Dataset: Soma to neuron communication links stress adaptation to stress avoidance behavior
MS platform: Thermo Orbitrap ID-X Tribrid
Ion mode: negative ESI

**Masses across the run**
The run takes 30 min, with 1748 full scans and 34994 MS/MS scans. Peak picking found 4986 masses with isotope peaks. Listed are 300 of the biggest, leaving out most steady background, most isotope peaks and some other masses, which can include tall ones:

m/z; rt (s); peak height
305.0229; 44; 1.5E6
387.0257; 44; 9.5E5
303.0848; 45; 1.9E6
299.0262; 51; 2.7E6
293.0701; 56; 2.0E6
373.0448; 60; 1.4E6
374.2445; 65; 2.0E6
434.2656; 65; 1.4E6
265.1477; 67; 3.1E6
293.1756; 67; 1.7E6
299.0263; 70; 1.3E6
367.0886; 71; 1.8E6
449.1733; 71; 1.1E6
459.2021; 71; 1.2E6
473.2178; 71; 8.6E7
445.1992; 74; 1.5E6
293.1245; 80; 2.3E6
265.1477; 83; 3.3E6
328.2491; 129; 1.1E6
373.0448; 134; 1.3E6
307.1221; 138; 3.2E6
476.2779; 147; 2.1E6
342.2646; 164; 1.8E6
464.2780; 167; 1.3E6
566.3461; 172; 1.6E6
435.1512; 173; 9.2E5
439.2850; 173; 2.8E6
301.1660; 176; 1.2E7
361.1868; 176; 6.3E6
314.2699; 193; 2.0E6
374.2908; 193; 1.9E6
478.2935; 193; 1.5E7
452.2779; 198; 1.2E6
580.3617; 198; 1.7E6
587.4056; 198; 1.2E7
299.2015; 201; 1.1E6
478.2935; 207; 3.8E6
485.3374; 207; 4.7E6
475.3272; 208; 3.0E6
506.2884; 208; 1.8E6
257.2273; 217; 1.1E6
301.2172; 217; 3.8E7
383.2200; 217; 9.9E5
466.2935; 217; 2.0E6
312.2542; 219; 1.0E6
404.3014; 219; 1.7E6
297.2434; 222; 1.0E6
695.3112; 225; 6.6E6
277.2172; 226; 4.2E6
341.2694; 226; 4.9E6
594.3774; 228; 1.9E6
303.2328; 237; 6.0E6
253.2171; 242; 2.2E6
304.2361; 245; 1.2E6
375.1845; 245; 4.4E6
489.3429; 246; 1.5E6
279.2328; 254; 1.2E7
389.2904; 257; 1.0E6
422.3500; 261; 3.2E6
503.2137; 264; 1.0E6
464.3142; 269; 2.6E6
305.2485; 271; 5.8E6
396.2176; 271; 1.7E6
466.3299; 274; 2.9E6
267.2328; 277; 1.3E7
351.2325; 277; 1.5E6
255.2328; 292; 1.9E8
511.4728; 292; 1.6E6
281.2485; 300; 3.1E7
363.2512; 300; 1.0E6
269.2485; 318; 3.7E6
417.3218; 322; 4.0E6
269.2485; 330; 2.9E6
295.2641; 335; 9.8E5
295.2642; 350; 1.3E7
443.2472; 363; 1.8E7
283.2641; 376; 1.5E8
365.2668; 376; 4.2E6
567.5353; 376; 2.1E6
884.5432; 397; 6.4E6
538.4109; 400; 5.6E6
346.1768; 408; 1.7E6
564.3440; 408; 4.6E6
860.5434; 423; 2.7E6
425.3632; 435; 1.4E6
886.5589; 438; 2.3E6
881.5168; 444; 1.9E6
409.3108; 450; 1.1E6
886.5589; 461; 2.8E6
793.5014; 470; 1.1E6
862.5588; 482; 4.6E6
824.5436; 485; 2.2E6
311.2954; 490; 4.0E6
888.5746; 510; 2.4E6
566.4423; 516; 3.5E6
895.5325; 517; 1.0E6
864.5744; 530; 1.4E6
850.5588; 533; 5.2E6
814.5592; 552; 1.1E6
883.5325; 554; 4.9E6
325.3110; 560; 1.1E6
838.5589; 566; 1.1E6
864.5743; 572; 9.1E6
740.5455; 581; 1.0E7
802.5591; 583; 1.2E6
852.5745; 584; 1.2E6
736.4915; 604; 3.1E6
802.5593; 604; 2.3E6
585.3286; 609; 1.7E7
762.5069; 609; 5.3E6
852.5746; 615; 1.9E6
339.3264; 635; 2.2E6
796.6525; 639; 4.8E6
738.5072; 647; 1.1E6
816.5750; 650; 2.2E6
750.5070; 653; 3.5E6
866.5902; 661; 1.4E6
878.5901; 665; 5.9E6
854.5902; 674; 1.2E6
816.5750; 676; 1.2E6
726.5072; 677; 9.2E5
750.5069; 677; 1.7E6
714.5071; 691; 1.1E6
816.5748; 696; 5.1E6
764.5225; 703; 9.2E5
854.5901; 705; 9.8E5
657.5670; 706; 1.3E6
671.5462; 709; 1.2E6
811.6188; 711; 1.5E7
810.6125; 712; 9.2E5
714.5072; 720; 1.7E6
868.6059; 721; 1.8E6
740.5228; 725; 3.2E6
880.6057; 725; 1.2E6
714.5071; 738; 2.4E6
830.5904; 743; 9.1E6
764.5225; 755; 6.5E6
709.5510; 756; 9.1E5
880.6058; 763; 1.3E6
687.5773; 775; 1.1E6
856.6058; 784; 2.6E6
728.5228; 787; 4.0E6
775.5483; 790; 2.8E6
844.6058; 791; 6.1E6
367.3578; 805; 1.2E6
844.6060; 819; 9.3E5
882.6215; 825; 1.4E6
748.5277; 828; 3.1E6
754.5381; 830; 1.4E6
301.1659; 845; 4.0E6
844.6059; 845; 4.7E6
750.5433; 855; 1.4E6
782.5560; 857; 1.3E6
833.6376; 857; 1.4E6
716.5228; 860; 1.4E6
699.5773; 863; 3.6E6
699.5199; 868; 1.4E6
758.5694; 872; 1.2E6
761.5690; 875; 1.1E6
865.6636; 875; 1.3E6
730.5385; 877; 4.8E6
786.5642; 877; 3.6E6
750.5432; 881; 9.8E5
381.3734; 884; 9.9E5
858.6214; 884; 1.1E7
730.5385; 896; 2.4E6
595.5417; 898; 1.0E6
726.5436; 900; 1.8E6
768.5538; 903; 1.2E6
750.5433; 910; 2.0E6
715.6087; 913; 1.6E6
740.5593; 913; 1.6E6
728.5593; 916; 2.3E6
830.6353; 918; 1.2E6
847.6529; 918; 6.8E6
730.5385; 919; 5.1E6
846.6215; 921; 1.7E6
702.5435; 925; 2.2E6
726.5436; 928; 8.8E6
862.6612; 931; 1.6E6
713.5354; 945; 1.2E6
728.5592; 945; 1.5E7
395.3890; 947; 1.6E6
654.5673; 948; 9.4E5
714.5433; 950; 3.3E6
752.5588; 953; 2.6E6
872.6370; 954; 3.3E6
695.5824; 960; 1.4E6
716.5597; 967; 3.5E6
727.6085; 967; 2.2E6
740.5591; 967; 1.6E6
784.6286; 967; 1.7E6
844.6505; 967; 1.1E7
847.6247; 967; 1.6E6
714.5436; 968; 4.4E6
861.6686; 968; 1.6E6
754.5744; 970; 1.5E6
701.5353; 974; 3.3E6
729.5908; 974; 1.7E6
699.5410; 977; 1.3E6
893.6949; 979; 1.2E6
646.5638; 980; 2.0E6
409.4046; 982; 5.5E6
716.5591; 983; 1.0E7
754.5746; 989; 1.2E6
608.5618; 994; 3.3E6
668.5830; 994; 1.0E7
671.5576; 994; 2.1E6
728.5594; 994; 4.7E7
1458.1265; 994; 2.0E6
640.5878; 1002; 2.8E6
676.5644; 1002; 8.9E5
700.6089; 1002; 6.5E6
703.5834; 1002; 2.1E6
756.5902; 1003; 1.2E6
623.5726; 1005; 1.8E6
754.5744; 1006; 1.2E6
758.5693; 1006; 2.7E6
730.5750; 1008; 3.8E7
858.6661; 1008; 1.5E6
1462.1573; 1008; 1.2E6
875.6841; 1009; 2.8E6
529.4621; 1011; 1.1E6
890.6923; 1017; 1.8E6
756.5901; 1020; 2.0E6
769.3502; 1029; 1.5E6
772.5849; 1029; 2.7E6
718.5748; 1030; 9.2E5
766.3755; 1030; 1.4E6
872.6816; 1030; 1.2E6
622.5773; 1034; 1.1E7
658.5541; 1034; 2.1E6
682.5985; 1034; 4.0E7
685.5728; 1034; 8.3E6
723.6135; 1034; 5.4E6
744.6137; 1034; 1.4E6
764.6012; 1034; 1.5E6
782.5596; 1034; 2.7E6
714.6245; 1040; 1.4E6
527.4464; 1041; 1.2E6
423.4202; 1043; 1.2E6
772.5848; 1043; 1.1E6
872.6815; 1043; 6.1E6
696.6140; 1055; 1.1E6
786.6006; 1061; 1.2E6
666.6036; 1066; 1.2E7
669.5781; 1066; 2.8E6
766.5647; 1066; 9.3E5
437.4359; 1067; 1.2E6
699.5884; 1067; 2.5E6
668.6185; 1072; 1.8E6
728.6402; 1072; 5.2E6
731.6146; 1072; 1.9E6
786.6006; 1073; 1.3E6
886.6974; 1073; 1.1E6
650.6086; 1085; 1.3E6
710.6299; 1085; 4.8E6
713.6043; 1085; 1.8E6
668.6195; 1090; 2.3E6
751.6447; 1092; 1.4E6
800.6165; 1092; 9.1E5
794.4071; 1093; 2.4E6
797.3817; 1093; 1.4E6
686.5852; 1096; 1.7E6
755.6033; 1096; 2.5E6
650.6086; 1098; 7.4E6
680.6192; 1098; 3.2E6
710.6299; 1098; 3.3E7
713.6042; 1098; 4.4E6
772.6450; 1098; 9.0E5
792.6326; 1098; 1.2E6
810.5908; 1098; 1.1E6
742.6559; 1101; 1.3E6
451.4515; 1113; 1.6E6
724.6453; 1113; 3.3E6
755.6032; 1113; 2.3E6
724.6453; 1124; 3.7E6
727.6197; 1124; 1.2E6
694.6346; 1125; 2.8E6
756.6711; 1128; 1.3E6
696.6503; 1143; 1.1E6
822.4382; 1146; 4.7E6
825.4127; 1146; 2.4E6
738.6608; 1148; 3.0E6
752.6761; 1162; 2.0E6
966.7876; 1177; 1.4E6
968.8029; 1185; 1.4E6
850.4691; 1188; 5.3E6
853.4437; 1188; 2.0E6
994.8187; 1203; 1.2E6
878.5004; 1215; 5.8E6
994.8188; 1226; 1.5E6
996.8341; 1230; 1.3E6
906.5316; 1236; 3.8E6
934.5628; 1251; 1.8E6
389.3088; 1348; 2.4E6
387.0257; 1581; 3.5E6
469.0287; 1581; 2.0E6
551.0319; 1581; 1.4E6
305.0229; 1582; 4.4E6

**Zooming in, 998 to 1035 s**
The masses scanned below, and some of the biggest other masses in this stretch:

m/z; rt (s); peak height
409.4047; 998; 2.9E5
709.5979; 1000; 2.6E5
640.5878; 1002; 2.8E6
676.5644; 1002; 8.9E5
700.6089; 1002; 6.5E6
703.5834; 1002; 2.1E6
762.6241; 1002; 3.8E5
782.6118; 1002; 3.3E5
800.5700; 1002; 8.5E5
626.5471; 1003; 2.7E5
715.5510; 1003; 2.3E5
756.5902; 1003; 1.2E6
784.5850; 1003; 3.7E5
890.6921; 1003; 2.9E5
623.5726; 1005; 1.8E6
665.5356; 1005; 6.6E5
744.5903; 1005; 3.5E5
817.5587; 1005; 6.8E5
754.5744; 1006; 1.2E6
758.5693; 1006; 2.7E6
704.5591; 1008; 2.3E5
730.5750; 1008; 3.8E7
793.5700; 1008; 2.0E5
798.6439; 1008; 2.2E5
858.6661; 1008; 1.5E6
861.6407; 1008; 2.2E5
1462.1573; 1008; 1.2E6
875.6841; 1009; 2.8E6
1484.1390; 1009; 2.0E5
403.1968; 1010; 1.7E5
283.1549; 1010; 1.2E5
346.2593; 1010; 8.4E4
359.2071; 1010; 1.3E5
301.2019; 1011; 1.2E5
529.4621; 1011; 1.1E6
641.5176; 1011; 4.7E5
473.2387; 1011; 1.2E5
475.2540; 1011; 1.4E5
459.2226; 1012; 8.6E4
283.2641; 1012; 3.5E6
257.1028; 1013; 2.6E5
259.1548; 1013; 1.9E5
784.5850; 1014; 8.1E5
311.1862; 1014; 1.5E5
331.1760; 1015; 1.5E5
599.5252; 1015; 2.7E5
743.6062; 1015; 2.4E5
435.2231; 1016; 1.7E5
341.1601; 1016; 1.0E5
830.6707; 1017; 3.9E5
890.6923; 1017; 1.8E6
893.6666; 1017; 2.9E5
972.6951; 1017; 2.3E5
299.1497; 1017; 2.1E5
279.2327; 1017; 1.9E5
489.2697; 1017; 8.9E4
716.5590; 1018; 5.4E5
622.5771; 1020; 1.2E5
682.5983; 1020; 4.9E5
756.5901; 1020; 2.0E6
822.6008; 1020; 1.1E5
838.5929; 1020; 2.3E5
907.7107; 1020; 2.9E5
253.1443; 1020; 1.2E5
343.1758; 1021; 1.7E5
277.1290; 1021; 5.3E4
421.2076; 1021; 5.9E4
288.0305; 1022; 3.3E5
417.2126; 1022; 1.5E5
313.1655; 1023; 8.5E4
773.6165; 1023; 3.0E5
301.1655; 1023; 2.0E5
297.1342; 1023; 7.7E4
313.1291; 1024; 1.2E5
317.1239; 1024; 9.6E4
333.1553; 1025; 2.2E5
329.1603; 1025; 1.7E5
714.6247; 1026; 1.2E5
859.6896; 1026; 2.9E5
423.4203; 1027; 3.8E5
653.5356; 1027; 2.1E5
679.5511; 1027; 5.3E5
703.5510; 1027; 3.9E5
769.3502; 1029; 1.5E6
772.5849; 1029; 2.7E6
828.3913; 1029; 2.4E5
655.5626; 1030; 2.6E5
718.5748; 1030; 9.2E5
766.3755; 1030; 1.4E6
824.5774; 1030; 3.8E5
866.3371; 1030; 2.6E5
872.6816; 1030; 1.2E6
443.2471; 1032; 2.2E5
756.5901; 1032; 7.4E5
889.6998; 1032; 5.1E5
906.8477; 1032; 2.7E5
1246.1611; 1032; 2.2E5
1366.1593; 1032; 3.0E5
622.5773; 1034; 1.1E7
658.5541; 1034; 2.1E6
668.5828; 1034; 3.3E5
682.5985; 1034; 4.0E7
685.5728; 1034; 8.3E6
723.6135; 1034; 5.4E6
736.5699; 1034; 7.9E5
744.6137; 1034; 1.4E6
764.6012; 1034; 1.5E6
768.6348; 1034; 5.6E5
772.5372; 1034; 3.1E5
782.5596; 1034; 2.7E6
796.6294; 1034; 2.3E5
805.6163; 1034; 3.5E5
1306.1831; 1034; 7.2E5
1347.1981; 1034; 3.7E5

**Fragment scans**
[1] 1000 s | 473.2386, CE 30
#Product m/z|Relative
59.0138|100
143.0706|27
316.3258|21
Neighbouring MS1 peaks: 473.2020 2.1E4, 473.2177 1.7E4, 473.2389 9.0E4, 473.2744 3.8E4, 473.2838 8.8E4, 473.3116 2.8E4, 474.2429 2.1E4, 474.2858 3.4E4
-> Ion formula probably C23H37O10-. The spectrum may be mixed.
Annotated peaks: 143.0706 = C7H11O3- | 59.0138 = C2H3O2-

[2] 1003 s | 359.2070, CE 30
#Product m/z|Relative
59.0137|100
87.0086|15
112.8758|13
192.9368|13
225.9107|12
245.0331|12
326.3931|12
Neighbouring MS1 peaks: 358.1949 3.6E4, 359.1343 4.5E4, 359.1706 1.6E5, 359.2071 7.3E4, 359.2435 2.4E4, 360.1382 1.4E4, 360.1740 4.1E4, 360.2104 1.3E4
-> Ion formula probably C18H31O7-. The spectrum may be mixed.
Annotated peaks: 87.0086 = C3H3O3- | 59.0137 = C2H3O2-

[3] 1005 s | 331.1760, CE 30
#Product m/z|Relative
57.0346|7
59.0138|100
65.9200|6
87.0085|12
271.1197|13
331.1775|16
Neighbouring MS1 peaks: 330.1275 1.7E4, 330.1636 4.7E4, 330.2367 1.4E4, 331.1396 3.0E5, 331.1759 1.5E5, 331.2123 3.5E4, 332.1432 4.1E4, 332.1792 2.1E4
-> The ion is C16H27O7-.
Annotated peaks: 331.1775 = C16H27O7- precursor | 87.0085 = C3H3O3- | 59.0138 = C2H3O2- | 57.0346 = C3H5O-

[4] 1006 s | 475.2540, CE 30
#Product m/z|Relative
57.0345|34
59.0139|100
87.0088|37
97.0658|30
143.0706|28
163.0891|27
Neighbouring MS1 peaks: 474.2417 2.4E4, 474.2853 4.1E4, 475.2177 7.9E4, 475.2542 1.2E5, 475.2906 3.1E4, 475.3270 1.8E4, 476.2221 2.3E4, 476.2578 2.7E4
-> The ion is C23H39O10-.
Annotated peaks: 143.0706 = C7H11O3- | 97.0658 = C6H9O- | 87.0088 = C3H3O3- | 59.0139 = C2H3O2- | 57.0345 = C3H5O-

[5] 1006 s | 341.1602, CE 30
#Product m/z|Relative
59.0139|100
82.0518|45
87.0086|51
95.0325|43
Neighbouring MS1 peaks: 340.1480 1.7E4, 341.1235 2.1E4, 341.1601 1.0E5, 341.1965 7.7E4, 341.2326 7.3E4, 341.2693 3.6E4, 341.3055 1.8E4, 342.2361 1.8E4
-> The ion is C17H25O7-.
Annotated peaks: 87.0086 = C3H3O3- | 59.0139 = C2H3O2-

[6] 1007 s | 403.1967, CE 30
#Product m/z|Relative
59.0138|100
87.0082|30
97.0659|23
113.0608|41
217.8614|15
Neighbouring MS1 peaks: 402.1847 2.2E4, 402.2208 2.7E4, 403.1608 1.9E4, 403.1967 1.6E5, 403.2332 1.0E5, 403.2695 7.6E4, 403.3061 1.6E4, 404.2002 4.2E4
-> The ion is C19H31O9-.
Annotated peaks: 113.0608 = C6H9O2- | 97.0659 = C6H9O- | 87.0082 = C3H3O3- | 59.0138 = C2H3O2-

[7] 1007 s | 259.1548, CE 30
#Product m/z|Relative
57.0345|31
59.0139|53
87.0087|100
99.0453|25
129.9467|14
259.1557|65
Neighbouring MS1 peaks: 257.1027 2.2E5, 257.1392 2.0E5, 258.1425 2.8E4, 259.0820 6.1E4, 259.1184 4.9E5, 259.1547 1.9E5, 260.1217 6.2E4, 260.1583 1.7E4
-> The ion is C13H23O5-.
Annotated peaks: 259.1557 = C13H23O5- precursor | 99.0453 = C5H7O2- (C8H16O3 lost) | 87.0087 = C3H3O3- (C10H20O2 lost) | 59.0139 = C2H3O2- | 57.0345 = C3H5O-

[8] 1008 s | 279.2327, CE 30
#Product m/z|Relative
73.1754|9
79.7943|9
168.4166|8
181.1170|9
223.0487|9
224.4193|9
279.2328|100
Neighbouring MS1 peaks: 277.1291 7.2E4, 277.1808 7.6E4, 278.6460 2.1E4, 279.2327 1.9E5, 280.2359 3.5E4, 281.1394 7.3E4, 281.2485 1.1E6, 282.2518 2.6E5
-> Ion formula probably C18H31O2-. This scan alone may not settle the call.

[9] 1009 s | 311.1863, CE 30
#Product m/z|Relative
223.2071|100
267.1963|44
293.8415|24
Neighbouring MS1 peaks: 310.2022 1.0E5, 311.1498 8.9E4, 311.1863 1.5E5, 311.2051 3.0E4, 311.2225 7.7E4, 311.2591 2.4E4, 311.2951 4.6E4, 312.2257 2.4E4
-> Tentatively COC(C)(C)CCCC(C)CC=C(C(=O)O)C(C)=CC(=O)O (C17H28O5, [M-H]-). The spectrum may be mixed.
Candidates for C17H28O5 [M-H]-, with the chance of each: COC(C)(C)CCCC(C)CC=C(C(=O)O)C(C)=CC(=O)O, p=0.52 | 5-oxo-2-(1-oxododecan-2-yl)oxolane-2-carboxylic acid, CCCCCCCCCCC(C=O)C1(C(=O)O)CCC(=O)O1, p=0.03 | something else, p=0.45
Annotated peaks: 267.1963 = C16H27O3- (CO2 lost) | 223.2071 = C15H27O- (C2O4 lost)

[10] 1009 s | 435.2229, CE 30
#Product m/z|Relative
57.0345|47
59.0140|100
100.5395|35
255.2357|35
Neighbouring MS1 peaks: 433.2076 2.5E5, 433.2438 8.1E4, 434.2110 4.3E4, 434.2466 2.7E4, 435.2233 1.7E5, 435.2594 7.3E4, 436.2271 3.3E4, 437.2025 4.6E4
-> Ion formula probably C20H35O10-.
Annotated peaks: 59.0140 = C2H3O2- | 57.0345 = C3H5O-

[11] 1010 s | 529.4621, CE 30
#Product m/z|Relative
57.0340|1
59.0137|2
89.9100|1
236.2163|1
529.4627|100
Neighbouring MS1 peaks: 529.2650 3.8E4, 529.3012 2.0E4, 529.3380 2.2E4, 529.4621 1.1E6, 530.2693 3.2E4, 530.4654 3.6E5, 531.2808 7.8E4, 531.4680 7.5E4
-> Ion formula probably C35H61O3-.
Annotated peaks: 529.4627 = C35H61O3- precursor | 59.0137 = C2H3O2- | 57.0340 = C3H5O-

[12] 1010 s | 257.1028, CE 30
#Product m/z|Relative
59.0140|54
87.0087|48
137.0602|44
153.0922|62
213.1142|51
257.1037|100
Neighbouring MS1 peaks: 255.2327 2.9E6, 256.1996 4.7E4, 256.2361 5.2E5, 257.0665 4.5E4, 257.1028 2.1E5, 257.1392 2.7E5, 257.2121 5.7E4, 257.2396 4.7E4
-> Ion C12H17O6-, likely [M-H]- of C12H18O6; structure open. The spectrum may be mixed.
Candidates for C12H18O6 [M-H]-, with the chance of each: bis(4-hydroxybut-1-enyl) butanedioate, O=C(CCC(=O)OC=CCCO)OC=CCCO, p=0.07 | Hexylitaconic acid E, C=C(C(=O)O)C(CCCCCOC(C)=O)C(=O)O, p=0.07 | 3,5-diacetyloxy-4-methylcyclohexane-1-carboxylic acid, CC(=O)OC1CC(C(=O)O)CC(OC(C)=O)C1C, p=0.05 | something else, p=0.81
Annotated peaks: 257.1037 = C12H17O6- precursor | 153.0922 = C9H13O2- (C3H4O4 lost) | 137.0602 = C8H9O2- (C4H8O4 lost) | 87.0087 = C3H3O3- (C9H14O3 lost) | 59.0140 = C2H3O2- (C10H14O4 lost)

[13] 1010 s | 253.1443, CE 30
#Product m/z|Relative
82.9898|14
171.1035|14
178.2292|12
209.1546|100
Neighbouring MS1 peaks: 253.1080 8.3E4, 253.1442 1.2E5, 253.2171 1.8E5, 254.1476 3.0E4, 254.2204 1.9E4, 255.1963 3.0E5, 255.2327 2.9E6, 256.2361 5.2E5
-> Ion C14H21O4-, likely [M-H]- of C14H22O4; structure open. The spectrum may be mixed.
Candidates for C14H22O4 [M-H]-, with the chance of each: C=C1C(=O)OC(CCCCCCCC)C1C(=O)O, p=0.26 | 4-methyl-2-octyl-5-oxo-2H-furan-3-carboxylic acid, CCCCCCCCC1OC(=O)C(C)=C1C(=O)O, p=0.04 | something else, p=0.70
Annotated peaks: 209.1546 = C13H21O2- (CO2 lost) | 171.1035 = C9H15O3- (C5H6O lost)

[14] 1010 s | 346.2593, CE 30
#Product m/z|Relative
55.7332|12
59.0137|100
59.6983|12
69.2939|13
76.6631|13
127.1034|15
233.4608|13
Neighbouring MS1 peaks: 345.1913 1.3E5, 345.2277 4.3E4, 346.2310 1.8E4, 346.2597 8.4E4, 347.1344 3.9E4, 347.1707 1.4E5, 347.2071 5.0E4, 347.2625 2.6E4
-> The ion is C18H36NO5-. This scan alone may not settle the call.
Annotated peaks: 59.0137 = C2H3O2-

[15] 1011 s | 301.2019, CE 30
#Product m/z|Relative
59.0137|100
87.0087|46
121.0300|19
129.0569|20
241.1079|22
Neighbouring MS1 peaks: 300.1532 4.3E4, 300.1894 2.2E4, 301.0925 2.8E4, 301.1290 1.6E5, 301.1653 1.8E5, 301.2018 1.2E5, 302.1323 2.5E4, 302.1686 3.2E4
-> Ion formula probably C16H29O5-. The spectrum may be mixed.
Annotated peaks: 121.0300 = C7H5O2- | 87.0087 = C3H3O3- | 59.0137 = C2H3O2-

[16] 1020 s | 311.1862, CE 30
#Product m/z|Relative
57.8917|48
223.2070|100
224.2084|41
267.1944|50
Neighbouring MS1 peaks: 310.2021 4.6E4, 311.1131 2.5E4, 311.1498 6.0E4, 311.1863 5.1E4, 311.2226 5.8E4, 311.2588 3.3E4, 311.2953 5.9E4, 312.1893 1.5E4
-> Ion C17H27O5-, likely [M-H]- of C17H28O5; structure open. The spectrum may be mixed.

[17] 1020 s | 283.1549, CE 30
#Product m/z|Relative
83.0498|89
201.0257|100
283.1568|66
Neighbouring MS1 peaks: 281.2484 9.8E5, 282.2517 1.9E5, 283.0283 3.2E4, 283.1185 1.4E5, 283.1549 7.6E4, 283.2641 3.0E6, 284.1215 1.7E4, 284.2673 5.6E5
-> The ion is C15H23O5-. This scan alone may not settle the call. The spectrum may be mixed.

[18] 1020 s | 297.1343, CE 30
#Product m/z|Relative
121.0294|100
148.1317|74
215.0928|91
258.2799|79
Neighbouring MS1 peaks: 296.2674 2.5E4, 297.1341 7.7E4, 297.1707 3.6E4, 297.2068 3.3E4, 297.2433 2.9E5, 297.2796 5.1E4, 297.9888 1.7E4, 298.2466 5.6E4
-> The ion is C15H21O6-. This scan alone may not settle the call. The spectrum may be mixed.
Annotated peaks: 215.0928 = C10H15O5- (C5H6O lost) | 121.0294 = C7H5O2- (C8H16O4 lost)

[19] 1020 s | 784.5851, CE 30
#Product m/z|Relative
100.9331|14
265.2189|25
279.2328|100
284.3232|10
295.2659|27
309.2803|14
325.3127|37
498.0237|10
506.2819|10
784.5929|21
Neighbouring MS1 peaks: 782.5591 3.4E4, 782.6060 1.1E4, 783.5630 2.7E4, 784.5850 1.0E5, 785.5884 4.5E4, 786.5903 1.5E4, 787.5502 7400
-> Ion C44H83NO8P-, likely [M-H]- of C44H84NO8P; structure open. Likely class: Glycerophospholipids. This scan alone may not settle the call.
Annotated peaks: 784.5929 = C44H83NO8P- precursor | 309.2803 = C20H37O2- | 279.2328 = C18H31O2-

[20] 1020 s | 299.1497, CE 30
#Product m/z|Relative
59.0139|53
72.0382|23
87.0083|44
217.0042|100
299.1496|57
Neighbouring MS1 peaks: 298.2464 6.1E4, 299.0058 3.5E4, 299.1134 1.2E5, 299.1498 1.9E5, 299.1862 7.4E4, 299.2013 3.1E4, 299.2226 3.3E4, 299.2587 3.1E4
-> Ion formula probably C15H23O6-. This scan alone may not settle the call. The spectrum may be mixed.

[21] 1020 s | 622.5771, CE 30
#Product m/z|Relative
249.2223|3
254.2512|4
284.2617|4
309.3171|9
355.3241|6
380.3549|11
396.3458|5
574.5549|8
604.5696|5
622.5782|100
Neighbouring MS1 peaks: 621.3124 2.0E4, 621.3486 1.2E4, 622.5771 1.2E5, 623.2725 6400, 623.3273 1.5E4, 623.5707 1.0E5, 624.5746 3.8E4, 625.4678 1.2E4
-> Ion formula probably C39H76NO4-. This scan alone may not settle the call.

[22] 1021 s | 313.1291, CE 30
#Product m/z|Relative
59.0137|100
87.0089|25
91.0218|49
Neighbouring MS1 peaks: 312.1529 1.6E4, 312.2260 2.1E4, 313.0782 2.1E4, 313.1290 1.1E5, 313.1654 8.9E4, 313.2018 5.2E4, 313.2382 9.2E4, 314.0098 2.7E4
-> Ion formula probably C15H21O7-. Another ion of the same compound would help confirm this. The spectrum may be mixed.
Annotated peaks: 87.0089 = C3H3O3- | 59.0137 = C2H3O2-

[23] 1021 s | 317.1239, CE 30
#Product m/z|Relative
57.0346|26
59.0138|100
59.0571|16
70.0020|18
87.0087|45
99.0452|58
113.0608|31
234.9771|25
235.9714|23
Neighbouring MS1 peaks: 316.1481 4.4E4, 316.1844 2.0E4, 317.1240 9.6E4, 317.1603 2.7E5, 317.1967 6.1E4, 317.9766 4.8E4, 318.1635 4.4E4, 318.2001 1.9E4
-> The ion is C14H21O8-. This scan alone may not settle the call. The spectrum may be mixed.
Annotated peaks: 113.0608 = C6H9O2- | 99.0452 = C5H7O2- | 87.0087 = C3H3O3- | 59.0138 = C2H3O2- | 57.0346 = C3H5O-

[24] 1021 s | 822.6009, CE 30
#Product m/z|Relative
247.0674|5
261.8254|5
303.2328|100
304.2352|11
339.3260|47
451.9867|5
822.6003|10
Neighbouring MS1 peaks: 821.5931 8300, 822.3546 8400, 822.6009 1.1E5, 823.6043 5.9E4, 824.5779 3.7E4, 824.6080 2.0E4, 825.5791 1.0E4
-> Ion C47H85NO8P-, likely [M-H]- of C47H86NO8P; structure open. Likely class: Glycerophospholipids.
Annotated peaks: 822.6003 = C47H85NO8P- precursor | 339.3260 = C22H43O2- | 303.2328 = C20H31O2-

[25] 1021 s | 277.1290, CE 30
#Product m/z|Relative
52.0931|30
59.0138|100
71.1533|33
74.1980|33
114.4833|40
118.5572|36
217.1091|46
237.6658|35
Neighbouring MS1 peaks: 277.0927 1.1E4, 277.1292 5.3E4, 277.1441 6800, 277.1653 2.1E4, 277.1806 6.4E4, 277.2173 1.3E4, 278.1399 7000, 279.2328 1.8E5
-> The ion is C12H21O7-. The spectrum may be mixed.

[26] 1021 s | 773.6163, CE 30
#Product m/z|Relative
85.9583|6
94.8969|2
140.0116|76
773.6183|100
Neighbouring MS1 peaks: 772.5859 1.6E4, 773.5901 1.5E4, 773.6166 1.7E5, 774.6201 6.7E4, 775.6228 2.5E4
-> A weak lead: PE-Cer 41:1;O3, C43H87N2O7P, [M-H]-.
Annotated peaks: 773.6183 = C43H86N2O7P- precursor | 140.0116 = C2H7NO4P-

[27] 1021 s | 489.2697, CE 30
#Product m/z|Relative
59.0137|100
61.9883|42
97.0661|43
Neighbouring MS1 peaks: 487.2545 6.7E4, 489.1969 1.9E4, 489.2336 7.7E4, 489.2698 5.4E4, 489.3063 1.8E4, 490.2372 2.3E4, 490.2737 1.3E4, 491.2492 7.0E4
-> Ion formula probably C24H41O10-. The spectrum may be mixed.
Annotated peaks: 97.0661 = C6H9O- | 59.0137 = C2H3O2-

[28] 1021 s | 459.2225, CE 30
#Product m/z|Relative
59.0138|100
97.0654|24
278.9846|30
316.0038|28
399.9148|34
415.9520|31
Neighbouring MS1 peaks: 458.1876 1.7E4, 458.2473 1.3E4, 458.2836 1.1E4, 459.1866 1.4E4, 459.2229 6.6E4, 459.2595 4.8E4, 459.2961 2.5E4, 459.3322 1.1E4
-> No formula scored well. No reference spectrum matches. The spectrum may be mixed.

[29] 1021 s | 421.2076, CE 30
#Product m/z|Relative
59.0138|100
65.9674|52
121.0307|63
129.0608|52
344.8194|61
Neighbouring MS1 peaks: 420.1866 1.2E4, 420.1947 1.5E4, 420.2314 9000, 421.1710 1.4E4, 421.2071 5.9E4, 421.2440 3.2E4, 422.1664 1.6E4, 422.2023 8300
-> Ion formula probably C19H33O10-. This scan alone may not settle the call. Much of the strong signal is not assigned to this ion.

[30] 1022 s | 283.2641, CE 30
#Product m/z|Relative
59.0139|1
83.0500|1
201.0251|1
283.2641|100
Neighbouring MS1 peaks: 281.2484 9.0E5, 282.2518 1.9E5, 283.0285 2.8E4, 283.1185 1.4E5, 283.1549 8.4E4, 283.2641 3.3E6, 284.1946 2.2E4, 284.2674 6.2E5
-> Ion formula probably C18H35O2-. May be an in-source fragment.
Annotated peaks: 283.2641 = C18H35O2- precursor | 83.0500 = C5H7O- | 59.0139 = C2H3O2-

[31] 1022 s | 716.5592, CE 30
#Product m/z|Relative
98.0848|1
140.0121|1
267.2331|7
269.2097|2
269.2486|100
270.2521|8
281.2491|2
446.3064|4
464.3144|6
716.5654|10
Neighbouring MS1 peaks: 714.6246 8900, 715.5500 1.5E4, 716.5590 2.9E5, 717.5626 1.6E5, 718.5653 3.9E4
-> Ion C40H79NO7P-, likely [M-H]- of C40H80NO7P; structure open.
Annotated peaks: 716.5654 = C40H79NO7P- precursor | 464.3144 = C23H47NO6P- | 269.2486 = C17H33O2- | 267.2331 = C17H31O2-

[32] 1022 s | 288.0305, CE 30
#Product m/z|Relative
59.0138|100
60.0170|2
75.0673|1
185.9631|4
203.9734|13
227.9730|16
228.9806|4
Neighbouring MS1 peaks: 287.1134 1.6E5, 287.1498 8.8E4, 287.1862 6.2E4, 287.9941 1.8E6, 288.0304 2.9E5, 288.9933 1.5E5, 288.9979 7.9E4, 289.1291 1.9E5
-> Tentative formulas, best first: C7H15NO7PS- 0.10. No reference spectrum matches. The spectrum may be mixed.

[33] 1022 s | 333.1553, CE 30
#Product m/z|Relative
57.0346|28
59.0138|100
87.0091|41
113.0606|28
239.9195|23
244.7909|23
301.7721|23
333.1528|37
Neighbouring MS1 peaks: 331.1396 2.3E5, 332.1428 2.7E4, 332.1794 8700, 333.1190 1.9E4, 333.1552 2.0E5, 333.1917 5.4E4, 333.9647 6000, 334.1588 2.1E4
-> Ion formula probably C15H25O8-.
Annotated peaks: 333.1528 = C15H25O8- precursor | 113.0606 = C6H9O2- | 87.0091 = C3H3O3- | 59.0138 = C2H3O2- | 57.0346 = C3H5O-

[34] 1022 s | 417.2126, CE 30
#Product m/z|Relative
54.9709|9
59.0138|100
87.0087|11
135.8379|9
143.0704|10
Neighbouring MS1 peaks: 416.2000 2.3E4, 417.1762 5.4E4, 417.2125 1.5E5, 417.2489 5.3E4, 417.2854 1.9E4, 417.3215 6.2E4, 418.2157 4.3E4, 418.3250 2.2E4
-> Ion formula probably C20H33O9-. The spectrum may be mixed.
Annotated peaks: 143.0704 = C7H11O3- | 87.0087 = C3H3O3- | 59.0138 = C2H3O2-

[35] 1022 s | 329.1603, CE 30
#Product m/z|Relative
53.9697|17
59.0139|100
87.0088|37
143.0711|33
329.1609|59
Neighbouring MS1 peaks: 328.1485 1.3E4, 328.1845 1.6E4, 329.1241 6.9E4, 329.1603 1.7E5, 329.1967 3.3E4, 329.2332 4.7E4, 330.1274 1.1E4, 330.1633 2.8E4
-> The ion is C16H25O7-. This scan alone may not settle the call.
Annotated peaks: 329.1609 = C16H25O7- precursor | 143.0711 = C7H11O3- (C9H14O4 lost) | 87.0088 = C3H3O3- | 59.0139 = C2H3O2-

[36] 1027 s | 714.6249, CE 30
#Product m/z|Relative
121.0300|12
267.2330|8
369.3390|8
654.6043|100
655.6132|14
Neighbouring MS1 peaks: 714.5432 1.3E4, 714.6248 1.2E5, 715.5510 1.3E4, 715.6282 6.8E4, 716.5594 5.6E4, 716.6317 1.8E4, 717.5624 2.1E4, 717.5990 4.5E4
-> Ion C42H84NO7-, likely [M+CH3COO]- of C40H81NO5; structure open. Likely class: Sphingolipids.
Annotated peaks: 654.6043 = C40H80NO5- (C2H4O2 lost) | 267.2330 = C17H31O2- | 121.0300 = C7H5O2-

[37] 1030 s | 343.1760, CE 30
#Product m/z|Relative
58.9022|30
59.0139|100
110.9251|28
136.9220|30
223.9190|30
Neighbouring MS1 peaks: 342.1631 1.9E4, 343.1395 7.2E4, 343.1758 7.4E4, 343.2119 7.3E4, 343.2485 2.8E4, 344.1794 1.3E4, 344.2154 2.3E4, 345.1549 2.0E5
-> Ion formula probably C17H27O7-. Much of the strong signal is not assigned to this ion. The spectrum may be mixed.

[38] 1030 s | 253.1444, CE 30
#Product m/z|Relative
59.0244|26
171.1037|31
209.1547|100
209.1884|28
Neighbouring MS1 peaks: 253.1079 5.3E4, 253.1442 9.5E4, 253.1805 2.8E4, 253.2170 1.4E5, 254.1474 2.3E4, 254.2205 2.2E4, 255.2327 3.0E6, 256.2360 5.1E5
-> Ion C14H21O4-, likely [M-H]- of C14H22O4; structure open. The spectrum may be mixed.
Candidates for C14H22O4 [M-H]-, with the chance of each: C=C1C(=O)OC(CCCCCCCC)C1C(=O)O, p=0.26 | 4-methyl-2-octyl-5-oxo-2H-furan-3-carboxylic acid, CCCCCCCCC1OC(=O)C(C)=C1C(=O)O, p=0.05 | something else, p=0.69
Annotated peaks: 209.1547 = C13H21O2- (CO2 lost)

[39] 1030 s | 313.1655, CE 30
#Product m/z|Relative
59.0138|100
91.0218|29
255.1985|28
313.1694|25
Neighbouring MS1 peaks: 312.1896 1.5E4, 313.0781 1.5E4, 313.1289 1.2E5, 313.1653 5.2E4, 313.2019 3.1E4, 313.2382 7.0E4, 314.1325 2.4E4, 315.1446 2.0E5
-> Ion formula probably C16H25O6-. This scan alone may not settle the call. The spectrum may be mixed.
Annotated peaks: 59.0138 = C2H3O2-

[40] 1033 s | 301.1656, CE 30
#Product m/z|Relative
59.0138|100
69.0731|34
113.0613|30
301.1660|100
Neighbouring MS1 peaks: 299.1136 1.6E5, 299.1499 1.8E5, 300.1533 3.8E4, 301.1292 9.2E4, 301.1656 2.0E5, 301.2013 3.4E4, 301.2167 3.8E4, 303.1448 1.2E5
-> Ion formula probably C15H25O6-.
Annotated peaks: 301.1660 = C15H25O6- precursor | 113.0613 = C6H9O2- (C9H16O4 lost) | 59.0138 = C2H3O2-

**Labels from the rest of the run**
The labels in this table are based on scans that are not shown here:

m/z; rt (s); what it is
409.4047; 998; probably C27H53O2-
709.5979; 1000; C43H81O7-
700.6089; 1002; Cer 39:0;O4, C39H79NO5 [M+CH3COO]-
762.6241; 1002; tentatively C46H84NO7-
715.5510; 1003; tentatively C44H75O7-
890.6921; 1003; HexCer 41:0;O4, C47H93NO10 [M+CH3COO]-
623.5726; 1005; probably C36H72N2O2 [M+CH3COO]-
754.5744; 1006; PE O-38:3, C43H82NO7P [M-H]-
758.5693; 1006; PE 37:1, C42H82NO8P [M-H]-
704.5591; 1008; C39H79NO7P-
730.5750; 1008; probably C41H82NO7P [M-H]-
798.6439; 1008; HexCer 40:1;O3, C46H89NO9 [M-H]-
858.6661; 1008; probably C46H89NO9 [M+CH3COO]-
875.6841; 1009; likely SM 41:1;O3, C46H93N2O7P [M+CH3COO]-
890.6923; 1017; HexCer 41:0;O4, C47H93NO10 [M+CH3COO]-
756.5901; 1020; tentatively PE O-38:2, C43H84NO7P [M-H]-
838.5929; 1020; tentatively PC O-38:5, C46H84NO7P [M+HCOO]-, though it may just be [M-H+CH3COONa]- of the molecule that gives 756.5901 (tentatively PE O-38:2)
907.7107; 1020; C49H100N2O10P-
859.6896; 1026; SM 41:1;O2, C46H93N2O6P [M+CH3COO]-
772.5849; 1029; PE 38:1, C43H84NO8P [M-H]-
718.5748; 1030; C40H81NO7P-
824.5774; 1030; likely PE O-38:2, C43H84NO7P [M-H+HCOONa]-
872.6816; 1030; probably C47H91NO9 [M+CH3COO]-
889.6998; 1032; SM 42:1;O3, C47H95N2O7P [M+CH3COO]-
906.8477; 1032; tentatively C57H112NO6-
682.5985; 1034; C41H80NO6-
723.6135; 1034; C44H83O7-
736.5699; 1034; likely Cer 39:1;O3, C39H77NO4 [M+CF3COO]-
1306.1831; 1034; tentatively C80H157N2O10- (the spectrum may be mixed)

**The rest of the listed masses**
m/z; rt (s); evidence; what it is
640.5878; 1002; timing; probably [M-H]- of the molecule that gives 700.6089 (Cer 39:0;O4)
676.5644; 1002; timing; probably [M+Cl]- of the molecule that gives 700.6089 (Cer 39:0;O4)
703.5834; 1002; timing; probably [M+NO3]- of the molecule that gives 700.6089 (Cer 39:0;O4)
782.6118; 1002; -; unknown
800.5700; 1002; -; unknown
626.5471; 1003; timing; probably [M+NO3]- of the molecule that gives 623.5726 (C36H72N2O2)
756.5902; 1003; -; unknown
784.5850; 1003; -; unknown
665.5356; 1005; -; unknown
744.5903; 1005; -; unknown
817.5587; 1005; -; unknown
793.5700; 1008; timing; probably [M+NO3]- of the molecule that gives 730.5750 (C41H82NO7P)
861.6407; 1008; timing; probably [M+NO3]- of the molecule that gives 798.6439 (HexCer 40:1;O3)
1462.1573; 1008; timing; probably [2M-H]- of the molecule that gives 730.5750 (C41H82NO7P)
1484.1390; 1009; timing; probably [2M+Na-2H]- of the molecule that gives 730.5750 (C41H82NO7P)
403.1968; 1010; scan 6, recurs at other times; C19H31O9- (perhaps background, or a peak's tail)
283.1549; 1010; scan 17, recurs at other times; probably C15H23O5- (the spectrum may be mixed) (perhaps background, or a peak's tail)
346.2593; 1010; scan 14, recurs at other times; probably C18H36NO5- (perhaps background, or a peak's tail)
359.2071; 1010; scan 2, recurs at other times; tentatively C18H31O7- (the spectrum may be mixed) (perhaps background, or a peak's tail)
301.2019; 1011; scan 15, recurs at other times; tentatively C16H29O5- (the spectrum may be mixed) (perhaps background, or a peak's tail)
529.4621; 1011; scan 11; tentatively C35H61O3-
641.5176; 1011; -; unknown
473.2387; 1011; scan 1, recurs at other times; tentatively C23H37O10- (the spectrum may be mixed) (perhaps background, or a peak's tail)
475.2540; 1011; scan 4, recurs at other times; C23H39O10- (perhaps background, or a peak's tail)
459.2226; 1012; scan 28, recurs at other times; unknown (perhaps background, or a peak's tail)
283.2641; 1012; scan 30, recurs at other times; tentatively C18H35O2- (perhaps background, or a peak's tail)
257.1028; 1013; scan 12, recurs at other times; probably C12H18O6 [M-H]- (the spectrum may be mixed) (perhaps background, or a peak's tail)
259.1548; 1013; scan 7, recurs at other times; C13H23O5- (perhaps background, or a peak's tail)
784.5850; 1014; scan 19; probably C44H84NO8P [M-H]-
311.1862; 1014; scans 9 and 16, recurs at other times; tentatively COC(C)(C)CCCC(C)CC=C(C(=O)O)C(C)=CC(=O)O, C17H28O5 [M-H]- (the spectrum may be mixed) (perhaps background, or a peak's tail)
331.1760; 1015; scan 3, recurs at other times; C16H27O7- (perhaps background, or a peak's tail)
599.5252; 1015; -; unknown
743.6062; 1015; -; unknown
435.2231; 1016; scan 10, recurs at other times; tentatively C20H35O10- (perhaps background, or a peak's tail)
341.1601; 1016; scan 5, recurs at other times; C17H25O7- (perhaps background, or a peak's tail)
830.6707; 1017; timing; probably [M-H]- of the molecule that gives 890.6923 (HexCer 41:0;O4)
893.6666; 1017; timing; probably [M+NO3]- of the molecule that gives 890.6923 (HexCer 41:0;O4)
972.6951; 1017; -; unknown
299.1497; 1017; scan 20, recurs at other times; tentatively C15H23O6- (the spectrum may be mixed) (perhaps background, or a peak's tail)
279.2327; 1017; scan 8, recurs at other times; tentatively C18H31O2- (perhaps background, or a peak's tail)
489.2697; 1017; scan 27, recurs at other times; tentatively C24H41O10- (the spectrum may be mixed) (perhaps background, or a peak's tail)
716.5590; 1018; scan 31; probably C40H80NO7P [M-H]-
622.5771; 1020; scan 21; tentatively C39H76NO4-
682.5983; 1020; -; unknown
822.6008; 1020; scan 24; probably C47H86NO8P [M-H]-
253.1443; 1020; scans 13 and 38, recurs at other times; probably C14H22O4 [M-H]- (the spectrum may be mixed) (perhaps background, or a peak's tail)
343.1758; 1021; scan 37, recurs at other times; tentatively C17H27O7- (the spectrum may be mixed) (perhaps background, or a peak's tail)
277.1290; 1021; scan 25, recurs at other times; probably C12H21O7- (the spectrum may be mixed) (perhaps background, or a peak's tail)
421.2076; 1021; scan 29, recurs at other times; tentatively C19H33O10- (the spectrum may be mixed) (perhaps background, or a peak's tail)
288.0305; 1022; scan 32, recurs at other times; unknown (perhaps background, or a peak's tail)
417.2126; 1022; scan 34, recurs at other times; tentatively C20H33O9- (the spectrum may be mixed) (perhaps background, or a peak's tail)
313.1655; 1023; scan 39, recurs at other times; tentatively C16H25O6- (the spectrum may be mixed) (perhaps background, or a peak's tail)
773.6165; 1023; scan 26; tentatively PE-Cer 41:1;O3, C43H87N2O7P [M-H]-
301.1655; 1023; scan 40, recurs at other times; tentatively C15H25O6- (perhaps background, or a peak's tail)
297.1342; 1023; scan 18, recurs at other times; probably C15H21O6- (the spectrum may be mixed) (perhaps background, or a peak's tail)
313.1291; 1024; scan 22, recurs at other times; tentatively C15H21O7- (the spectrum may be mixed) (perhaps background, or a peak's tail)
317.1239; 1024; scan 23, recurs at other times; probably C14H21O8- (the spectrum may be mixed) (perhaps background, or a peak's tail)
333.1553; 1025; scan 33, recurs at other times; tentatively C15H25O8- (perhaps background, or a peak's tail)
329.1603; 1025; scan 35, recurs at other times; probably C16H25O7- (perhaps background, or a peak's tail)
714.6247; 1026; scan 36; probably C40H81NO5 [M+CH3COO]-
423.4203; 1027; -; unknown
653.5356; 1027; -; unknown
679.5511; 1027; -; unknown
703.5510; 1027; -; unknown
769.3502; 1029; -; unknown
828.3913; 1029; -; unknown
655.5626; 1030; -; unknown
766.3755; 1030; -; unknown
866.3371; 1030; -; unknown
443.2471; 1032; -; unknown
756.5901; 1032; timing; probably [M-H]- of the molecule that gives 824.5774 (likely PE O-38:2)
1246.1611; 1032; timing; probably [2M-H]- of the molecule that gives 736.5699 (likely Cer 39:1;O3)
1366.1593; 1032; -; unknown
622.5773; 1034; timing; probably [M-H]- of the molecule that gives 736.5699 (likely Cer 39:1;O3)
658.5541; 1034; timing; probably [M+Cl]- of the molecule that gives 736.5699 (likely Cer 39:1;O3)
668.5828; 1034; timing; probably [M+HCOO]- of the molecule that gives 736.5699 (likely Cer 39:1;O3)
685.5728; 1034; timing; probably [M+NO3]- of the molecule that gives 736.5699 (likely Cer 39:1;O3)
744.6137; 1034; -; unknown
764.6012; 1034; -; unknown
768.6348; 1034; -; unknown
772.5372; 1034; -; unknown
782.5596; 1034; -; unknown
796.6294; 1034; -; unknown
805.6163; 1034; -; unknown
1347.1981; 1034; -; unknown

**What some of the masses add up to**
- At 1002 s, 4 masses probably come from one molecule, Cer 39:0;O4 (C39H79NO5): 700.6089 [M+CH3COO]-, 640.5878 [M-H]-, 676.5644 [M+Cl]- and 703.5834 [M+NO3]-.
- At 1005 s, 2 masses probably come from one molecule, C36H72N2O2: 623.5726 [M+CH3COO]- and 626.5471 [M+NO3]-.
- At 1008 s, 2 masses probably come from one molecule, HexCer 40:1;O3 (C46H89NO9): 798.6439 [M-H]- and 861.6407 [M+NO3]-.
- At 1008 s, 4 masses probably come from one molecule, C41H82NO7P: 730.5750 [M-H]-, 793.5700 [M+NO3]-, 1462.1573 [2M-H]- and 1484.1390 [2M+Na-2H]-.
- At 1017 s, 3 masses probably come from one molecule, HexCer 41:0;O4 (C47H93NO10): 890.6923 [M+CH3COO]-, 830.6707 [M-H]- and 893.6666 [M+NO3]-.
- At 1030 s, 2 masses probably come from one molecule, likely PE O-38:2 (C43H84NO7P): 824.5774 [M-H+HCOONa]- and 756.5901 [M-H]-.
- At 1034 s, 6 masses probably come from one molecule, likely Cer 39:1;O3 (C39H77NO4): 736.5699 [M+CF3COO]-, 622.5773 [M-H]-, 668.5828 [M+HCOO]-, 658.5541 [M+Cl]-, 685.5728 [M+NO3]- and 1246.1611 [2M-H]-.